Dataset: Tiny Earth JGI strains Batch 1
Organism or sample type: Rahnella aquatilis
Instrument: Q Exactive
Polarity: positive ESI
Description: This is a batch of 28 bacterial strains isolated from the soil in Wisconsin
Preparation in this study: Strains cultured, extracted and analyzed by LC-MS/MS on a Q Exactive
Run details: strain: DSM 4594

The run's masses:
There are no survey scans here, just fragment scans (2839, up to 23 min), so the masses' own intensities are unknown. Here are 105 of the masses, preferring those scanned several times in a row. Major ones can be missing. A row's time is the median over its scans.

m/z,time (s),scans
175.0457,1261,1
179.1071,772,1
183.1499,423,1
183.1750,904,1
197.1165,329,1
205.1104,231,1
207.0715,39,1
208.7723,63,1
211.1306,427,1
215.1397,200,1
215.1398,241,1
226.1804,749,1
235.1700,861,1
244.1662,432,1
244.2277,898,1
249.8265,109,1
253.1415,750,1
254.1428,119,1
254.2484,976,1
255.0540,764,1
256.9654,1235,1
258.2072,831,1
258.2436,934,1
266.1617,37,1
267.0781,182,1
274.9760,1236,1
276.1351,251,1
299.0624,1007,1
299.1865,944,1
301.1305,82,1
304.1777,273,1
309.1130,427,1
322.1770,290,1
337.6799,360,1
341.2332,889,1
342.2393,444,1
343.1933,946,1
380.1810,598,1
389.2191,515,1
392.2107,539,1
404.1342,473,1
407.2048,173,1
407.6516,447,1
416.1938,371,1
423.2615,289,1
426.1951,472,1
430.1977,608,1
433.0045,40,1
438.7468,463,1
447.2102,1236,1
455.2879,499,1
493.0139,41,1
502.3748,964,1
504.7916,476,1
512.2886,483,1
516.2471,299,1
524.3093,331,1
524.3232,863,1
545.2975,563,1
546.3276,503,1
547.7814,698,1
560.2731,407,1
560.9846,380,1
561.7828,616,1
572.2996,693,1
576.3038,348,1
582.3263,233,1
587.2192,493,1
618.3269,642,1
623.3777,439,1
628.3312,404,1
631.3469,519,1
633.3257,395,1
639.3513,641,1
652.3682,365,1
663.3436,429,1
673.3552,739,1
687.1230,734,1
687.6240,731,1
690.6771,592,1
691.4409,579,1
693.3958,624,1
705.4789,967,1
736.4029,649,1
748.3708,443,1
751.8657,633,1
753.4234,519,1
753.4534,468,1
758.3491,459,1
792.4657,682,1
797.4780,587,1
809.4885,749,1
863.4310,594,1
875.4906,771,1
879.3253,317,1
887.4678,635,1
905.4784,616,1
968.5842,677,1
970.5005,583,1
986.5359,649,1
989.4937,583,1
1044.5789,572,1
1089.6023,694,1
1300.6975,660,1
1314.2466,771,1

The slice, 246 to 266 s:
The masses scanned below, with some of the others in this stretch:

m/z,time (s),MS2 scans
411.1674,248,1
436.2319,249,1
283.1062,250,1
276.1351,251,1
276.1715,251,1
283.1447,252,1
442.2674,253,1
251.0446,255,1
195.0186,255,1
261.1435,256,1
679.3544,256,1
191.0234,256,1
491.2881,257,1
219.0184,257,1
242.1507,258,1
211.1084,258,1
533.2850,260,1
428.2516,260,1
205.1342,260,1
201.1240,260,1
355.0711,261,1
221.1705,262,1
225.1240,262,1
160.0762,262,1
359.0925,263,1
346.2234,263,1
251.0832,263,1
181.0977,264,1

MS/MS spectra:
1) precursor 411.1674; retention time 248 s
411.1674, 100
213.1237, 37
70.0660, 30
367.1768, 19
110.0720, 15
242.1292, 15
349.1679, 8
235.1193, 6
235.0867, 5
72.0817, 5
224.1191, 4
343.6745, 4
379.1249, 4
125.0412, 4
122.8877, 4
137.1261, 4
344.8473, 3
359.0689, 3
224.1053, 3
Losses from the precursor: CO2 to 367.1768. Small ions: 110.0720 C5H8N3+. Often a marker: 110.0720 (histidine immonium); isomers are possible.

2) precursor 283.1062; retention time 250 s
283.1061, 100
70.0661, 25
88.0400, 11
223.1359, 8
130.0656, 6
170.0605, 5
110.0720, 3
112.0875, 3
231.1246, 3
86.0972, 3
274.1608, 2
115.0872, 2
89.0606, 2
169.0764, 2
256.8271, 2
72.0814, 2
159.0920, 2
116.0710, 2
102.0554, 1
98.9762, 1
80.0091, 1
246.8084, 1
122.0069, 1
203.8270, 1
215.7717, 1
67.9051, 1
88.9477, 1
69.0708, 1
cyclo(tyrosyl-prolyl), O=C1NC(Cc2ccc(O)cc2)C(=O)N2CCCC12 or a close isomer (C14H16N2O3, [M+Na]+). Likely class: Carboxylic acids and derivatives. Another ion of the same compound would help confirm this.

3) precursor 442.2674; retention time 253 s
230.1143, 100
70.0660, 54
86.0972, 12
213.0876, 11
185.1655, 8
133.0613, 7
Assigned ions: 230.1143 C9H16N3O4+, 213.0876 C9H13N2O4+, 185.1655 C10H21N2O+, 133.0613 C4H9N2O3+, 86.0972 C5H12N+, 70.0660 C4H8N+. Likely formula C20H35N5O6 ([M+H]+, ion C20H36N5O6+).
Possible structures for C20H35N5O6 [M+H]+ (probability): CC(C)CC(N)C(=O)NC(C(=O)N1CCCC1C(=O)NC(CC(N)=O)C(=O)O)C(C)C (in silico), p=0.07 | CCC(C)C(N)C(=O)NC(C(=O)N1CCCC1C(=O)NC(CC(N)=O)C(=O)O)C(C)C (in silico), p=0.04 | none of these, p=0.89

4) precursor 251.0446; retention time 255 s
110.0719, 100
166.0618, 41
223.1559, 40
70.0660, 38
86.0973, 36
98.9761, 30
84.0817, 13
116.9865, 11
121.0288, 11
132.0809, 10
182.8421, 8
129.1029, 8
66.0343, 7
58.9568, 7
Small ions: 110.0719 C5H8N3+, 66.0343 C4H4N+. Often a marker: 110.0719 (histidine immonium); isomers are possible.

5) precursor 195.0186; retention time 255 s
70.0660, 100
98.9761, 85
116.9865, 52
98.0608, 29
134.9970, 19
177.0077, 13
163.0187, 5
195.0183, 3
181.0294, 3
Reads as calcium adduct ion (CaC4H11O6+).

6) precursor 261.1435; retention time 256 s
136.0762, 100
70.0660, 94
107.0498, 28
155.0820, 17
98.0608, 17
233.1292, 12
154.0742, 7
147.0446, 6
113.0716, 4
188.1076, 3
Small ions: 155.0820 C7H11N2O2+, 98.0608 C5H8NO+.

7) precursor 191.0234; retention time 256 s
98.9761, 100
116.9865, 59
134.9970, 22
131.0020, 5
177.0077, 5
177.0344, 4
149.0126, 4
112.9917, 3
Reads as calcium adduct ion (CaC5H11O5+).

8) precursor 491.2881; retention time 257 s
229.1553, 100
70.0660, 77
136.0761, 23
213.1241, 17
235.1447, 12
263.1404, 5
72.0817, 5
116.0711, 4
Fragments: 263.1404 C14H19N2O3+, 235.1447 C13H19N2O2+, 229.1553 C11H21N2O3+, 213.1241 C10H17N2O3+, 136.0761 C8H10NO+, 70.0660 C4H8N+. Best ion formula, uncertain: C25H39N4O6+.

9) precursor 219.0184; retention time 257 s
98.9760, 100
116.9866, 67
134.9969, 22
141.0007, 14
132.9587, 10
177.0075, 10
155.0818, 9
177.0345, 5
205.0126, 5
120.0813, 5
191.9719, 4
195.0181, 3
Ranked ion formulas (unconfirmed): C4H13O6P2+, score 0.27.

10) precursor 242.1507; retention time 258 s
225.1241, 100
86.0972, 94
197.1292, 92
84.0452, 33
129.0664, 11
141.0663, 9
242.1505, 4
Losses from the precursor: NH3 to 225.1241, CH3NO to 197.1292. Assigned product ions: 225.1241 C11H17N2O3+, 197.1292 C10H17N2O2+, 86.0972 C5H12N+, 84.0452 C4H6NO+. Tentatively CC(C)CC1NC(=O)C(CCC(N)=O)NC1=O or a related isomer (C11H19N3O3, [M+H]+). Likely class: Carboxylic acids and derivatives.

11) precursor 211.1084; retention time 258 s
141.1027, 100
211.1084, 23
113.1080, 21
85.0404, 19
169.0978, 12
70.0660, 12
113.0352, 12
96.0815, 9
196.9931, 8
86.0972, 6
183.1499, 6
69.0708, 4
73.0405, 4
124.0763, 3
Peaks explained: 141.1027 C7H13N2O+, 113.1080 C6H13N2+, 85.0404 C3H5N2O+. Composition C10H15N2O3+; not identified further. Likely class: Carboxylic acids and derivatives.

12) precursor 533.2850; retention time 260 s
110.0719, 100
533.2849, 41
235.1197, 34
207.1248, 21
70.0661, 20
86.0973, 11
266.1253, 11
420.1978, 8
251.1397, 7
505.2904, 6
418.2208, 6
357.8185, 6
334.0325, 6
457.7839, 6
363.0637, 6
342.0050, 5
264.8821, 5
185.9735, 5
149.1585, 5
Best ion formula, uncertain: C24H37N8O6+.

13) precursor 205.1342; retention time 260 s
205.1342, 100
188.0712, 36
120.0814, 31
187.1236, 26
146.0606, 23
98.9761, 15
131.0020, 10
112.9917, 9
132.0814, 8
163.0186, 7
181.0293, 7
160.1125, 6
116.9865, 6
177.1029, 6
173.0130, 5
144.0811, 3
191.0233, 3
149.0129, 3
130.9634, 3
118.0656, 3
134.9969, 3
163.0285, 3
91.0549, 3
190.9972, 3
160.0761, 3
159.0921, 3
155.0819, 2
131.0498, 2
Losses from the precursor: H2O to 187.1236, C2H4 to 177.1029, CH3NO to 160.1125, C3H9N to 146.0606. Assigned ions: 187.1236 C12H15N2+, 177.1029 C10H13N2O+, 160.1125 C11H14N+, 146.0606 C9H8NO+, 132.0814 C9H10N+, 120.0814 C8H10N+. Likely formula C12H16N2O ([M+H]+, ion C12H17N2O+).

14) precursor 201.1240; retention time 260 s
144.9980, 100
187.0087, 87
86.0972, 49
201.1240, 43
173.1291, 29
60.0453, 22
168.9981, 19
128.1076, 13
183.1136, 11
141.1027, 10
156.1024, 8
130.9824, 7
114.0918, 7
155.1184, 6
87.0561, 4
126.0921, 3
Losses from the precursor: H2O to 183.1136, CO to 173.1291. Composition C9H17N2O3+; not identified further. A better scan would help confirm this. Some main peaks are unassigned, so the spectrum may be mixed.

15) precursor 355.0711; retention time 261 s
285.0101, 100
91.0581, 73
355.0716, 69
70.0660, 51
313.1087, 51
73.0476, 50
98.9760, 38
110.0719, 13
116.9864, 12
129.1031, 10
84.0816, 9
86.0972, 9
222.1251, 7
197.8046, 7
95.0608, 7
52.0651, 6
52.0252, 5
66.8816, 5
Reads as siloxane background ion. A better scan would help confirm this.

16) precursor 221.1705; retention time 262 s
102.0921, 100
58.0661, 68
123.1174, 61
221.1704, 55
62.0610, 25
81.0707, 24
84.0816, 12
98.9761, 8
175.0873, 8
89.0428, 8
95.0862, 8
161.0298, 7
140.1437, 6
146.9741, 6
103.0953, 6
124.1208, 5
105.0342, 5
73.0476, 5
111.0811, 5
Small ions: 102.0921 C5H12NO+.

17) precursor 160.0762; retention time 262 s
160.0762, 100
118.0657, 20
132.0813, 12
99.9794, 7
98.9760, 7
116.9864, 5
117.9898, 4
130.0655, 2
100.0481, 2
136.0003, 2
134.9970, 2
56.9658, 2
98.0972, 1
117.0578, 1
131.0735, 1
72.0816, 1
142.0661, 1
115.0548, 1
Losses from the precursor: CO to 132.0813, CH2O to 130.0655, C2H2O to 118.0657. Fragments: 132.0813 C9H10N+, 130.0655 C9H8N+, 118.0657 C8H8N+. [M+H]+ of C10H9NO; best candidate, uncertain: Indole-3-acetaldehyde, O=CCc1c[nH]c2ccccc12.
Possible structures for C10H9NO [M+H]+ (probability): Indole-3-acetaldehyde, O=CCc1c[nH]c2ccccc12, p=0.57 | none of these, p=0.43

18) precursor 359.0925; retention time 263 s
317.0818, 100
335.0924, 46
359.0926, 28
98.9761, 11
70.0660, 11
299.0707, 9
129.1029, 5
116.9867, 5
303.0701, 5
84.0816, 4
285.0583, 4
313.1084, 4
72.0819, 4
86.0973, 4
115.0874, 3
Losses from the precursor: C2H2O to 317.0818. Small ions: 129.1029 C6H13N2O+.

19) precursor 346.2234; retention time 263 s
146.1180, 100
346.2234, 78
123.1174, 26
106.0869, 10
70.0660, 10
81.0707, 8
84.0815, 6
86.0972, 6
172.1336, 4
Assigned product ions: 146.1180 C7H16NO2+, 123.1174 C9H15+, 106.0869 C4H12NO2+. Likely formula C17H31NO6 ([M+H]+, ion C17H32NO6+).

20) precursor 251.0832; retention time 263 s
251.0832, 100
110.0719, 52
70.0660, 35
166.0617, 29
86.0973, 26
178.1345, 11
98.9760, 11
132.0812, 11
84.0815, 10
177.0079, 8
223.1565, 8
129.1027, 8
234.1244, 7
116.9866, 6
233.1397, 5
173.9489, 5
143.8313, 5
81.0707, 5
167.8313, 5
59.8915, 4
Composition C10H16N2NaO2S+; not identified further. Another ion of the same compound would help confirm this.

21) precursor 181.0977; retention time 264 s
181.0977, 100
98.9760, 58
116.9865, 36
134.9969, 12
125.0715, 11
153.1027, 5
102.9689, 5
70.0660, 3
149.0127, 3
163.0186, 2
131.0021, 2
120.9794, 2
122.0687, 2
Composition C9H13N2O2+; not identified further. Possibly formed in the source.

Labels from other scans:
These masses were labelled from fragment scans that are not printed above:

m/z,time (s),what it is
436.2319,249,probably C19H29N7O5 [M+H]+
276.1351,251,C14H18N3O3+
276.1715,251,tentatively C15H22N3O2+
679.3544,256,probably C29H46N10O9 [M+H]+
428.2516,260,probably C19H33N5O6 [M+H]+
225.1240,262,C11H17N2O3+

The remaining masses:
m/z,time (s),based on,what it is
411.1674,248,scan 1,unknown
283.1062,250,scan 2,"likely cyclo(tyrosyl-prolyl) or an isomer, C14H16N2O3 [M+Na]+"
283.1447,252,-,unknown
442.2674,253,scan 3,probably C20H35N5O6 [M+H]+
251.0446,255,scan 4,unknown
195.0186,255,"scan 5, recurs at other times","probably a calcium adduct ion (perhaps background, or a peak's tail)"
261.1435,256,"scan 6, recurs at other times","unknown (perhaps background, or a peak's tail)"
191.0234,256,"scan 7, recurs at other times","probably a calcium adduct ion (perhaps background, or a peak's tail)"
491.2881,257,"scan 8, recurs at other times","tentatively C25H39N4O6+ (perhaps background, or a peak's tail)"
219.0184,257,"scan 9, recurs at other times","unknown (perhaps background, or a peak's tail)"
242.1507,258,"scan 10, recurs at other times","tentatively CC(C)CC1NC(=O)C(CCC(N)=O)NC1=O or an isomer, C11H19N3O3 [M+H]+ (perhaps background, or a peak's tail)"
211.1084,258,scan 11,C10H15N2O3+
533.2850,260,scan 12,tentatively C24H37N8O6+
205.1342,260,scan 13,probably C12H16N2O [M+H]+
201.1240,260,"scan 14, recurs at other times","probably C9H17N2O3+ (the spectrum may be mixed) (perhaps background, or a peak's tail)"
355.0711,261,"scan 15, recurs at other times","probably a siloxane background ion (perhaps background, or a peak's tail)"
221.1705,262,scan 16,unknown
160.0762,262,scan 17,"tentatively Indole-3-acetaldehyde, C10H9NO [M+H]+"
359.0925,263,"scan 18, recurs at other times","unknown (perhaps background, or a peak's tail)"
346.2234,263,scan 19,probably C17H31NO6 [M+H]+
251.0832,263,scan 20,probably C10H16N2NaO2S+
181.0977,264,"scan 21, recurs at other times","probably C9H13N2O2+ (perhaps background, or a peak's tail)"